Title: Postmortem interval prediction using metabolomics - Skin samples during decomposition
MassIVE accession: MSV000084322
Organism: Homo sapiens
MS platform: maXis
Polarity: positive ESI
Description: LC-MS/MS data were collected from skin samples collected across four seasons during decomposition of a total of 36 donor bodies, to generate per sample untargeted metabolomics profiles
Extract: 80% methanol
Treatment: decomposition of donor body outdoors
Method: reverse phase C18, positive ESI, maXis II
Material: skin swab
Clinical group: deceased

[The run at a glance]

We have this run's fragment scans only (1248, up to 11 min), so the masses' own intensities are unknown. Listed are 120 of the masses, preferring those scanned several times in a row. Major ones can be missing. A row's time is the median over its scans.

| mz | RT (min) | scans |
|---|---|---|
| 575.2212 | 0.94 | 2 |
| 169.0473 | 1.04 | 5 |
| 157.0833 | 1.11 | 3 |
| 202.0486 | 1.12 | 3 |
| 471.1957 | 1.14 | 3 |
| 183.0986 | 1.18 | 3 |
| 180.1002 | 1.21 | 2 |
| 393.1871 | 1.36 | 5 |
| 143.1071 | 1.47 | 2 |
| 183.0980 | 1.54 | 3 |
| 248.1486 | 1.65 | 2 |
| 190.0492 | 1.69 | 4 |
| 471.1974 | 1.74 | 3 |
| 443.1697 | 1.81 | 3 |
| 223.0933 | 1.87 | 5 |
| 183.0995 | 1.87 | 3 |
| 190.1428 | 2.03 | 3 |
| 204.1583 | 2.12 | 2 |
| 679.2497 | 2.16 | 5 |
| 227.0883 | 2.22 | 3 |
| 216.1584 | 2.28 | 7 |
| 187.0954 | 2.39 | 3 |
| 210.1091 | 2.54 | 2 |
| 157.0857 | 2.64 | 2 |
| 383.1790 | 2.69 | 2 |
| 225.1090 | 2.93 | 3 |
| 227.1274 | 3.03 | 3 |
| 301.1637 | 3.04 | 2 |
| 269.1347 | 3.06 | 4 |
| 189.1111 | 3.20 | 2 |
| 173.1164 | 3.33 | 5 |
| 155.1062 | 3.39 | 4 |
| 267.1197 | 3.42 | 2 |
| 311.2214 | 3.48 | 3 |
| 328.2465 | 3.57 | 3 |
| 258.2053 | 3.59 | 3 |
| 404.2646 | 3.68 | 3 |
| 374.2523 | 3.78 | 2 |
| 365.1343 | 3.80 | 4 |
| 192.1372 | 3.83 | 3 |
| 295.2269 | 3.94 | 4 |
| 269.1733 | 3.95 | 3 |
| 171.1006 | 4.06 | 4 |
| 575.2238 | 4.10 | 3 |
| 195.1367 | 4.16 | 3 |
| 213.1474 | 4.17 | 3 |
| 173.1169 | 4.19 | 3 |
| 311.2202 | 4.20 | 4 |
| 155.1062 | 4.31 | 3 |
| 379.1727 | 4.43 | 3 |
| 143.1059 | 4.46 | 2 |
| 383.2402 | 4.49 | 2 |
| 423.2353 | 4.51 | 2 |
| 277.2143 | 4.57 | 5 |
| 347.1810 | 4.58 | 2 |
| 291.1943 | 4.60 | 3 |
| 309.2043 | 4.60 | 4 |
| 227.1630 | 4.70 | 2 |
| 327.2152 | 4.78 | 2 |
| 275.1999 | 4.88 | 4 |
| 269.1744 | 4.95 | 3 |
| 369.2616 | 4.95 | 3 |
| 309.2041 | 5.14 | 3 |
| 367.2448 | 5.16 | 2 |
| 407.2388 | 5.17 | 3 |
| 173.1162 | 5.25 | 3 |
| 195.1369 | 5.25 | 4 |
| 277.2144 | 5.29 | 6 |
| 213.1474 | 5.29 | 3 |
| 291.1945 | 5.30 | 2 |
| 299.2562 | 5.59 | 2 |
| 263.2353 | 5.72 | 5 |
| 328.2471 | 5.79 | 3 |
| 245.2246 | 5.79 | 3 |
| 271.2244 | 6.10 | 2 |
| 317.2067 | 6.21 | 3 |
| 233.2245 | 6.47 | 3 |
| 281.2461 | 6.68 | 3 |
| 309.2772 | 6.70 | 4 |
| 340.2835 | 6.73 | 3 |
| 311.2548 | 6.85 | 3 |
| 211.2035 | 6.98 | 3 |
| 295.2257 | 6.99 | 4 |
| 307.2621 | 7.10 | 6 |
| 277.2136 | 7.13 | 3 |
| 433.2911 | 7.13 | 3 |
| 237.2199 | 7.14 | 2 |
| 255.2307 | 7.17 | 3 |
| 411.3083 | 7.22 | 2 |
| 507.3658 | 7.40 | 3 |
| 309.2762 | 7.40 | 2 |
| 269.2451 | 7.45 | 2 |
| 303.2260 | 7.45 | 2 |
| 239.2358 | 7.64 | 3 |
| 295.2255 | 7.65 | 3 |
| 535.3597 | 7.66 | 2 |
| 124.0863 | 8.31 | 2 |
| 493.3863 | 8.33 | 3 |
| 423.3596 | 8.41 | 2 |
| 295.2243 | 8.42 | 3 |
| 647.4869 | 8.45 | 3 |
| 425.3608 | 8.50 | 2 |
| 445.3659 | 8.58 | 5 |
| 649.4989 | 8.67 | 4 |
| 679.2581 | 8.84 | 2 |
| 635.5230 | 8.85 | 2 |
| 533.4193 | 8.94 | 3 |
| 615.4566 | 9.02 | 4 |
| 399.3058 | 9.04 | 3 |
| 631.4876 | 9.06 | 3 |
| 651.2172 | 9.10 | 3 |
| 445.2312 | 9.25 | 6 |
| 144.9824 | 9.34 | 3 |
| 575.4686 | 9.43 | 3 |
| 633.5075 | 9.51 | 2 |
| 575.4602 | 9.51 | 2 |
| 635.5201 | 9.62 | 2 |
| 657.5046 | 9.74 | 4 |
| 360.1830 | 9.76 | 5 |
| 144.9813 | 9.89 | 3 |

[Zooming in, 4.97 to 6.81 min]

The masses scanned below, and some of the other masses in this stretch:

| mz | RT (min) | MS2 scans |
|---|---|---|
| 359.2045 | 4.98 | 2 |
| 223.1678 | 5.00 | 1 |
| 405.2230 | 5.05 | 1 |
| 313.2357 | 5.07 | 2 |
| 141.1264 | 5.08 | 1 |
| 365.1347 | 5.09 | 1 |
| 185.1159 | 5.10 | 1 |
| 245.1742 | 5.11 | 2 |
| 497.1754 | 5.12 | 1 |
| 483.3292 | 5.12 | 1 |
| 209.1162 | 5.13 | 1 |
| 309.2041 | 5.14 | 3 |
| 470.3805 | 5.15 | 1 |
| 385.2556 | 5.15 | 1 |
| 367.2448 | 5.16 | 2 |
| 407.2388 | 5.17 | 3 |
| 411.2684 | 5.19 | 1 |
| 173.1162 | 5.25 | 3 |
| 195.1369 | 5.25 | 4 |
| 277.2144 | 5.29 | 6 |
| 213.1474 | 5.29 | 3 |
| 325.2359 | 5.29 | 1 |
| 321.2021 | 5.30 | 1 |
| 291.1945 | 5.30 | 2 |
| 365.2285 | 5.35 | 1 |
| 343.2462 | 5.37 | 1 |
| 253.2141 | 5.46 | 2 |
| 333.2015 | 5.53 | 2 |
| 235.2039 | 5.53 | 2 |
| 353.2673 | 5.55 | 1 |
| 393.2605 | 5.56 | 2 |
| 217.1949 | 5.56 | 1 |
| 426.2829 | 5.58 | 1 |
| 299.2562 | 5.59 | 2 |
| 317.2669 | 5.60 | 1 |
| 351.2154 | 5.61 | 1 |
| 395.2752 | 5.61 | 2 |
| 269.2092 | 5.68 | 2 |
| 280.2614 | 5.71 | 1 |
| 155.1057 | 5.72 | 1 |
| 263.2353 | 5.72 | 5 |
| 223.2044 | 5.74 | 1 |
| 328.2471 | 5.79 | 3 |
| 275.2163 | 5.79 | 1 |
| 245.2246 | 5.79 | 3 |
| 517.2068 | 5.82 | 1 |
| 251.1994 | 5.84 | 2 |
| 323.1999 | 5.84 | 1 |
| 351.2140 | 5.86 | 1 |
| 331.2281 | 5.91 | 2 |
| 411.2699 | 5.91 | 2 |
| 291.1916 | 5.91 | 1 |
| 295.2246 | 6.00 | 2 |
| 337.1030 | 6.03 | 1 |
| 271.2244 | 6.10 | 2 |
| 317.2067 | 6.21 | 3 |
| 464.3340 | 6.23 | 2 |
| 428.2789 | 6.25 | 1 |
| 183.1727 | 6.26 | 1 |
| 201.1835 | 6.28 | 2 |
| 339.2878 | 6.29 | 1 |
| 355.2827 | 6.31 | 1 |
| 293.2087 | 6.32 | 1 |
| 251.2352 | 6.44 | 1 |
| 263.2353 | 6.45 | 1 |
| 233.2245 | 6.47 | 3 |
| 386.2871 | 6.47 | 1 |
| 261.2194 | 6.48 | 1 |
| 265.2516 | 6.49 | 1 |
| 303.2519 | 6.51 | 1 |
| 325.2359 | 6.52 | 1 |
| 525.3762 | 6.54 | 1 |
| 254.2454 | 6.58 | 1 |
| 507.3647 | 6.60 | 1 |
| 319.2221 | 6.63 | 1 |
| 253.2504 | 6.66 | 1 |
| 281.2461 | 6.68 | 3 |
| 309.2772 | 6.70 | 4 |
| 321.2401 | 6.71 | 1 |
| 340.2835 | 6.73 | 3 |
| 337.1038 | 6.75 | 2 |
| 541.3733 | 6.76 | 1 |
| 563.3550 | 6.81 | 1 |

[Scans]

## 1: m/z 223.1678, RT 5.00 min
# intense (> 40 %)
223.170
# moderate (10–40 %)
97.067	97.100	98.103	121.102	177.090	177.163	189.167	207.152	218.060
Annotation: Tentative composition C14H23O2+.

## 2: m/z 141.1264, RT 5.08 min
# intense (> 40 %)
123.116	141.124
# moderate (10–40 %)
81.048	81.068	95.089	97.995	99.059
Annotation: C9H17O+; most likely C9H16O as [M+H]+. No structure assigned.

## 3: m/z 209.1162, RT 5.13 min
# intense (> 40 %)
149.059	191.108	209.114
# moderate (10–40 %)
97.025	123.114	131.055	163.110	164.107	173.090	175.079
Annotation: Losses from the precursor: CH2O2 to 163.110. Candidate ion formulas, none certain: C12H17O3+ 0.79. If C12H17O3+: assigned ions: 191.108 C12H15O2+, 163.110 C11H15O+, 149.059 C9H9O2+.

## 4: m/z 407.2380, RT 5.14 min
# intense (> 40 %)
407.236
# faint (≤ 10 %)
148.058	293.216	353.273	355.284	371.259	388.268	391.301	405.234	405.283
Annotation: Unassigned.

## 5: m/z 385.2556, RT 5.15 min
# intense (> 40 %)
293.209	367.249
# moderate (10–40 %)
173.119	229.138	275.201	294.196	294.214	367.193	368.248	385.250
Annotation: Tentative composition C21H37O6+. The call may need more than this one scan.
Peaks:
- 173.119 C9H17O3+
- 275.201 C18H27O2+
- 293.209 C18H29O3+
- 367.249 C21H35O5+

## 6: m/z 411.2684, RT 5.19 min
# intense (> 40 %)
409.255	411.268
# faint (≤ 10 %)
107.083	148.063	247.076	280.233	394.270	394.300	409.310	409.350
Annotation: No confident match or formula.

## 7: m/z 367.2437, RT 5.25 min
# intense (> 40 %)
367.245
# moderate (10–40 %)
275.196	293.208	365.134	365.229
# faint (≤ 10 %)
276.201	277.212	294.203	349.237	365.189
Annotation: Tentative composition C19H36NaO5+. The call may need more than this one scan.
Peaks:
- 275.196 C16H28NaO2+
- 277.212 C16H30NaO2+
- 293.208 C16H30NaO3+
- 349.237 C19H34NaO4+
- 367.245 C19H36NaO5+ (precursor)
Possible structures for C19H36O5 [M+Na]+ (probability):
- 0.09 bempedoic acid, CC(C)(CCCCCC(O)CCCCCC(C)(C)C(=O)O)C(=O)O
- 0.06 CCCCCCCCCC1OOC(CCCCCCCC(=O)O)O1 (in silico)
- 0.85 other

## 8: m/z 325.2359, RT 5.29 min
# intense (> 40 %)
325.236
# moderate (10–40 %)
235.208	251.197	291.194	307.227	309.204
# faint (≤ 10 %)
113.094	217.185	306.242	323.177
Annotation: Losses from the precursor: H2O to 307.227.

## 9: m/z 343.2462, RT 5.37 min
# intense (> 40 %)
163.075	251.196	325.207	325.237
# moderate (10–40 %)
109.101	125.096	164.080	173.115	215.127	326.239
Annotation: Tentative composition C19H35O5+. The call may need more than this one scan.
Peaks:
- 109.101 C8H13+
- 125.096 C8H13O+
- 163.075 C10H11O2+
- 215.127 C11H19O4+
- 325.237 C19H33O4+
Possible structures for C19H34O5 [M+H]+ (probability):
- 0.15 2,2,14,14-tetramethyl-8-oxopentadecanedioic acid, CC(C)(CCCCCC(=O)CCCCCC(C)(C)C(=O)O)C(=O)O
- 0.85 other

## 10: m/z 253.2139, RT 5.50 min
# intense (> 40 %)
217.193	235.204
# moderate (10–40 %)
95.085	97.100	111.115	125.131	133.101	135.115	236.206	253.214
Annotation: Ion formula C16H29O2+; adduct and structure open.
Peaks:
- 95.085 C7H11+
- 97.100 C7H13+
- 111.115 C8H15+
- 125.131 C9H17+
- 133.101 C10H13+
- 135.115 C10H15+
- 217.193 C16H25+
- 235.204 C16H27O+
- 253.214 C16H29O2+ (precursor)

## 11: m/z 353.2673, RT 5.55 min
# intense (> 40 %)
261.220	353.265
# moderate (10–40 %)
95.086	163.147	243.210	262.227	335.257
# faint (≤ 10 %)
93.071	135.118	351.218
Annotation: C21H37O4+; most likely C21H36O4 as [M+H]+. No structure assigned. Class: Fatty Acyls.
Peaks:
- 93.071 C7H9+
- 95.086 C7H11+
- 135.118 C10H15+
- 163.147 C12H19+
- 243.210 C18H27+
- 261.220 C18H29O+
- 335.257 C21H35O3+
- 353.265 C21H37O4+ (precursor)

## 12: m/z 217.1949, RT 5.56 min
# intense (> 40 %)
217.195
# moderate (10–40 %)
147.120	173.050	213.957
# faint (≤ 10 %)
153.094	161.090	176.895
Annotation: Tentative composition C16H25+. A better scan would help confirm this.

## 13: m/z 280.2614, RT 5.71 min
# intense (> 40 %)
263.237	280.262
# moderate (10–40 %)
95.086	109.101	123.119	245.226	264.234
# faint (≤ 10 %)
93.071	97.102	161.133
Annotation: A weak lead: FA 18:2 amide, C18H33NO, [M+H]+.
Peaks:
- 93.071 C7H9+
- 95.086 C7H11+
- 97.102 C7H13+
- 109.101 C8H13+
- 245.226 C18H29+
- 263.237 C18H31O+
- 264.234 C17H30NO+
- 280.262 C18H34NO+ (precursor)

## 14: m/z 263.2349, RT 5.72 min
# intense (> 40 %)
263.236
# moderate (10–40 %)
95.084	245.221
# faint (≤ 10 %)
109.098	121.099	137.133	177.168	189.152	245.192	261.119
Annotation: Elutes with scan 13, and the two masses fit one molecule, C18H33NO, as [M+H]+ there and [M+H-NH3]+ here. So this ion is probably C18H31O+.

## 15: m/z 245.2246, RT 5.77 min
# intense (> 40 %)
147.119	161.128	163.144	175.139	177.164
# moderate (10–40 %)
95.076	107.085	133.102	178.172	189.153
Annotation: Losses from the precursor: C5H8 to 177.164.

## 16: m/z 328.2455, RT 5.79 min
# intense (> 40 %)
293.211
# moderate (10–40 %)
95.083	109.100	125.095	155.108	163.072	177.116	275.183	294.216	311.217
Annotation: Tentative composition C18H34NO4+.
Peaks:
- 109.100 C8H13+
- 125.095 C8H13O+
- 155.108 C9H15O2+
- 293.211 C18H29O3+

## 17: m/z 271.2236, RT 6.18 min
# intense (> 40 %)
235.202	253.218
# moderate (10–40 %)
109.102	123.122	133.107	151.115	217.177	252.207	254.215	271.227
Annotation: Ion formula C16H31O3+; adduct and structure open. A better scan would help confirm this.

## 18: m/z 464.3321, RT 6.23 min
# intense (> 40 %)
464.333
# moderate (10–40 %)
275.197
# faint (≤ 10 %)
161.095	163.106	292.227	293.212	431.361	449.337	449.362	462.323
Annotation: Unknown.

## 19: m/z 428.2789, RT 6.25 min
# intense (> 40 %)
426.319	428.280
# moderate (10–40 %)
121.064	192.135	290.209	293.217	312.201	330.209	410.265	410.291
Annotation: Unknown.

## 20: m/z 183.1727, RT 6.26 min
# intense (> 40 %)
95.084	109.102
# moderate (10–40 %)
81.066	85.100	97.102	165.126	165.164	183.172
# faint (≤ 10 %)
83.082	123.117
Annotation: Ion formula C12H23O+; adduct and structure open. A better scan would help confirm this.
Peaks:
- 85.100 C6H13+
- 97.102 C7H13+
- 109.102 C8H13+
- 123.117 C9H15+
- 165.164 C12H21+

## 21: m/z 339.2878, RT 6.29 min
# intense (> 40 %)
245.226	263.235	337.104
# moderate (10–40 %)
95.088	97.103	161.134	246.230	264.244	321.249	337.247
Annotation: Likely the lipid FA 18:2 ester of propylene glycol (C21H38O3, [M+H]+).
Peaks:
- 97.103 C7H13+
- 161.134 C12H17+
- 245.226 C18H29+
- 263.235 C18H31O+

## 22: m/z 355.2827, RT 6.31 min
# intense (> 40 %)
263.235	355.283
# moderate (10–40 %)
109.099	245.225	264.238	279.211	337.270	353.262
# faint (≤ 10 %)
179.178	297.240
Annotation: Likely the lipid MG 18:2 (C21H38O4, [M+H]+).

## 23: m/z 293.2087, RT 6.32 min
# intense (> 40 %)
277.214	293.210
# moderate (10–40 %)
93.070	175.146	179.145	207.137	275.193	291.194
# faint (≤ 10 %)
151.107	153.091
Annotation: Ion formula C18H29O3+; adduct and structure open. A better scan would help confirm this.

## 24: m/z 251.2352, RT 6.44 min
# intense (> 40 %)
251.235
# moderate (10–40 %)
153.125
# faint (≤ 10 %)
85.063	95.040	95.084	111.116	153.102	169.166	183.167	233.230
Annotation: Tentative composition C17H31O+.

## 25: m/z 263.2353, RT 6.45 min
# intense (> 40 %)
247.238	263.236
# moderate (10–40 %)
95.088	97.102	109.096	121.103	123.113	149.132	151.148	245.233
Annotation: Tentative composition C18H31O+.

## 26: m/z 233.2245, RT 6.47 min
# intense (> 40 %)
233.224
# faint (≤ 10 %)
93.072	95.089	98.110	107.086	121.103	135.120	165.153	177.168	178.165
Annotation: By mass alone: 107.086 C8H11+.

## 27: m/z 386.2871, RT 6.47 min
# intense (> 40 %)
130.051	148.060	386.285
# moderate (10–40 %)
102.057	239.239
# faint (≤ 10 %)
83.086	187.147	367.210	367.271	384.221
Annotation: By mass alone: 102.057 C4H8NO2+, 83.086 C6H11+.

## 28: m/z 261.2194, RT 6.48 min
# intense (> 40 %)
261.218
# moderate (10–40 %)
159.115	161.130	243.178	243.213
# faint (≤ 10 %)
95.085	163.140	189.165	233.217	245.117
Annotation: Unassigned.

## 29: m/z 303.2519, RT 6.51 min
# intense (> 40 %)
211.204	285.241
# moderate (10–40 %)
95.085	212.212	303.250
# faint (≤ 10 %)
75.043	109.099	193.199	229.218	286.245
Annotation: Tentative: MG 14:0 (C17H34O4, [M+H]+). Branching and the place of the chain on the backbone are not determined. Class: monoacylglycerol.
Peaks:
- 75.043 C3H7O2+
- 95.085 C7H11+
- 211.204 C14H27O+
- 229.218 C14H29O2+
- 285.241 C17H33O3+
- 303.250 C17H35O4+ (precursor)

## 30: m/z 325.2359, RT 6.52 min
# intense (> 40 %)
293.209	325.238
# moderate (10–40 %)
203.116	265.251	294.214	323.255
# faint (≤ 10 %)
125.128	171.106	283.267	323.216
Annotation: Comes out with scan 29, and the two masses fit one molecule, C17H34O4, as [M+H]+ there and [M+Na]+ here. A weak lead: MG 14:0, C17H34O4, [M+Na]+. Another ion of the same compound would help confirm this.
Peaks:
- 293.209 C16H30NaO3+
- 325.238 C17H34NaO4+ (precursor)

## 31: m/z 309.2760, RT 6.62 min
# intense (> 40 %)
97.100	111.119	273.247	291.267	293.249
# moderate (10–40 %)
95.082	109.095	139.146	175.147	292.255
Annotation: Tentative composition C20H37O2+. Some main peaks are unassigned, so the spectrum may be mixed.

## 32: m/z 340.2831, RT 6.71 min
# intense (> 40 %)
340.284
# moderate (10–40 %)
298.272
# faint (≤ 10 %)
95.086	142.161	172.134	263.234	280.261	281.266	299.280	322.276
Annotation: Ion formula C20H38NO3+; adduct and structure open.
Peaks:
- 95.086 C7H11+
- 142.161 C9H20N+
- 172.134 C9H18NO2+
- 280.261 C18H34NO+
- 298.272 C18H36NO2+
- 322.276 C20H36NO2+

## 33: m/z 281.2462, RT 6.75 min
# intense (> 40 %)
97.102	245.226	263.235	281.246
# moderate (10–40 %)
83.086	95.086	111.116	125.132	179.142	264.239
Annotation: Ion formula C18H33O2+; adduct and structure open. A better scan would help confirm this.
Peaks:
- 83.086 C6H11+
- 95.086 C7H11+
- 97.102 C7H13+
- 111.116 C8H15+
- 125.132 C9H17+
- 179.142 C12H19O+
- 245.226 C18H29+
- 263.235 C18H31O+
- 281.246 C18H33O2+ (precursor)

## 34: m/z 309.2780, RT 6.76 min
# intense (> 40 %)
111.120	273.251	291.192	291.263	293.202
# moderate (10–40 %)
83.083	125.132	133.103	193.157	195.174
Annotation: Ion formula C20H37O2+; adduct and structure open. Some main peaks are unassigned, so the spectrum may be mixed.

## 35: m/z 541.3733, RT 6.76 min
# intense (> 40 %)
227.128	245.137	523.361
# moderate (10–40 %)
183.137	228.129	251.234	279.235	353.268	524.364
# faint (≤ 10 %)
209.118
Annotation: Losses from the precursor: H2O to 523.361.

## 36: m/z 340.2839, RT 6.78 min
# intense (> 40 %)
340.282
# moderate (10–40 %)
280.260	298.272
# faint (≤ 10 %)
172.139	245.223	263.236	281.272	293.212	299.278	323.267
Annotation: Tentative composition C20H38NO3+.

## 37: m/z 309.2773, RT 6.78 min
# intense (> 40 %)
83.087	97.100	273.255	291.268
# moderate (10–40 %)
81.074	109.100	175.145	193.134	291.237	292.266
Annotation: Ion formula C20H37O2+; adduct and structure open. Some main peaks are unassigned, so the spectrum may be mixed.

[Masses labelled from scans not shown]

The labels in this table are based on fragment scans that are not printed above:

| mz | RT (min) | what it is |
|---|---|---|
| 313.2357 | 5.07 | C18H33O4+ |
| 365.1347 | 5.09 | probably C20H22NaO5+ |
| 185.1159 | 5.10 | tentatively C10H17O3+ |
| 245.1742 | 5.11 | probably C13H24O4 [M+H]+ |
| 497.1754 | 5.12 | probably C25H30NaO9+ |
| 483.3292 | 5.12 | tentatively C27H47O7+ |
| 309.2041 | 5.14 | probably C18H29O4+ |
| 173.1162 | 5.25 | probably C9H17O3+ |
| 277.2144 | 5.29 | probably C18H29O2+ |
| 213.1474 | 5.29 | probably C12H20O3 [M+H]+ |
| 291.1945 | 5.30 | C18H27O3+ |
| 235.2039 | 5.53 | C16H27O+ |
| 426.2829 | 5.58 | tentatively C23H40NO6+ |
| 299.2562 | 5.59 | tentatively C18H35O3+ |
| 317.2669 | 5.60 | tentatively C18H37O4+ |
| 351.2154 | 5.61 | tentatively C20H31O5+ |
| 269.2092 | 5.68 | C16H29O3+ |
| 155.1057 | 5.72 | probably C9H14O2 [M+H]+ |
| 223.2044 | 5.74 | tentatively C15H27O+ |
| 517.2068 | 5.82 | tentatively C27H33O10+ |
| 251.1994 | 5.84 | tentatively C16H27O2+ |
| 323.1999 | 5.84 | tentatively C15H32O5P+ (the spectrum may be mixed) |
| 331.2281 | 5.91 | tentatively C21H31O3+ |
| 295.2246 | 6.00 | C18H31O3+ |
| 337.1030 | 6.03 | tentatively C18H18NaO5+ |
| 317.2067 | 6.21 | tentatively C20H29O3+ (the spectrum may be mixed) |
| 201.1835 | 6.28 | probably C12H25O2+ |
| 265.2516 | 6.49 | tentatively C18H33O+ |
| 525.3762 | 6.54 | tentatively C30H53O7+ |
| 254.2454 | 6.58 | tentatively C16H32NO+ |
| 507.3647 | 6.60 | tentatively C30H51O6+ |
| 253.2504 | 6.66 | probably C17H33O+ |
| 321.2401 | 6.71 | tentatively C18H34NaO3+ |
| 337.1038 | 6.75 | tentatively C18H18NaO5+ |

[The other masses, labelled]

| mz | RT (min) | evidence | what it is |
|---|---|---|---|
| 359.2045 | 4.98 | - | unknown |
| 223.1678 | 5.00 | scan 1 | tentatively C14H23O2+ |
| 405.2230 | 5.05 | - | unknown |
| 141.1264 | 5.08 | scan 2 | probably C9H16O [M+H]+ |
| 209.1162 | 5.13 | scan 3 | unknown |
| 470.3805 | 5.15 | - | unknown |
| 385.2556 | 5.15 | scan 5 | tentatively C21H37O6+ |
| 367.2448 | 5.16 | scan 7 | tentatively C19H36NaO5+ |
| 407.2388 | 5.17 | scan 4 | unknown |
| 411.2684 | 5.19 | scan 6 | unknown |
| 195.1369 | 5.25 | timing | probably [M+H-H2O]+ of the molecule that gives 213.1474 (C12H20O3) |
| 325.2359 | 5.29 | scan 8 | unknown |
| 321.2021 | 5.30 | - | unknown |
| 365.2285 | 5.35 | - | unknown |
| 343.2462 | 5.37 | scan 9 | tentatively C19H35O5+ |
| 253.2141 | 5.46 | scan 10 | C16H29O2+ |
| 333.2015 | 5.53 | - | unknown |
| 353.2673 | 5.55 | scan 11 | probably C21H36O4 [M+H]+ |
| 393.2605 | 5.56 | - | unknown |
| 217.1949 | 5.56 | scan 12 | tentatively C16H25+ |
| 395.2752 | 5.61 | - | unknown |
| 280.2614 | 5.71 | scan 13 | tentatively FA 18:2 amide, C18H33NO [M+H]+ |
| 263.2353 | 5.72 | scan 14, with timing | probably [M+H-NH3]+ of the molecule that gives 280.2614 (tentatively FA 18:2 amide) |
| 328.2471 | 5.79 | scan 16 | tentatively C18H34NO4+ |
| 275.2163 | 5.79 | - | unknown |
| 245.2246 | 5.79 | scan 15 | unknown |
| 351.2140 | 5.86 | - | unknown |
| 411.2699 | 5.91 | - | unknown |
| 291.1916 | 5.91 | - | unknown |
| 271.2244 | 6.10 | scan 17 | probably C16H31O3+ |
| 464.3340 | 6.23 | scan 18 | unknown |
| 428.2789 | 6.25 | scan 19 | unknown |
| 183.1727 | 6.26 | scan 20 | probably C12H23O+ |
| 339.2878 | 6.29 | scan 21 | likely FA 18:2 ester of propylene glycol, C21H38O3 [M+H]+ |
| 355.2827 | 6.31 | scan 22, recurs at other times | likely MG 18:2, C21H38O4 [M+H]+ (perhaps background, or a peak's tail) |
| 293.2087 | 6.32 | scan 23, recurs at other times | probably C18H29O3+ (perhaps background, or a peak's tail) |
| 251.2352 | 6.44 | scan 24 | tentatively C17H31O+ |
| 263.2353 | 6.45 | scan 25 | tentatively C18H31O+ |
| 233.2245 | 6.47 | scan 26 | unknown |
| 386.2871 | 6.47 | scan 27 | unknown |
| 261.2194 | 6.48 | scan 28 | unknown |
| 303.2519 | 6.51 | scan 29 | tentatively MG 14:0 or an isomer, C17H34O4 [M+H]+ |
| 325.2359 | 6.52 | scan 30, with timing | probably [M+Na]+ of the molecule that gives 303.2519 (tentatively MG 14:0 or an isomer) |
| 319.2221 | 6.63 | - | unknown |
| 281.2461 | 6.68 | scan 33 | probably C18H33O2+ |
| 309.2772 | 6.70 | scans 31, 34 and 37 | tentatively C20H37O2+ (the spectrum may be mixed) |
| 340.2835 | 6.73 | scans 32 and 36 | C20H38NO3+ |
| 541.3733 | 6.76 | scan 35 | unknown |
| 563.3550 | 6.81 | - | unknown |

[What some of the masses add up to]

- At 5.29 min, 2 masses probably come from one molecule, C12H20O3: 213.1474 [M+H]+ and 195.1369 [M+H-H2O]+.
- At 5.71 min, 2 masses probably come from one molecule, tentatively FA 18:2 amide (C18H33NO): 280.2614 [M+H]+ and 263.2353 [M+H-NH3]+.
- At 6.51 min, 2 masses probably come from one molecule, tentatively MG 14:0 or an isomer (C17H34O4): 303.2519 [M+H]+ and 325.2359 [M+Na]+.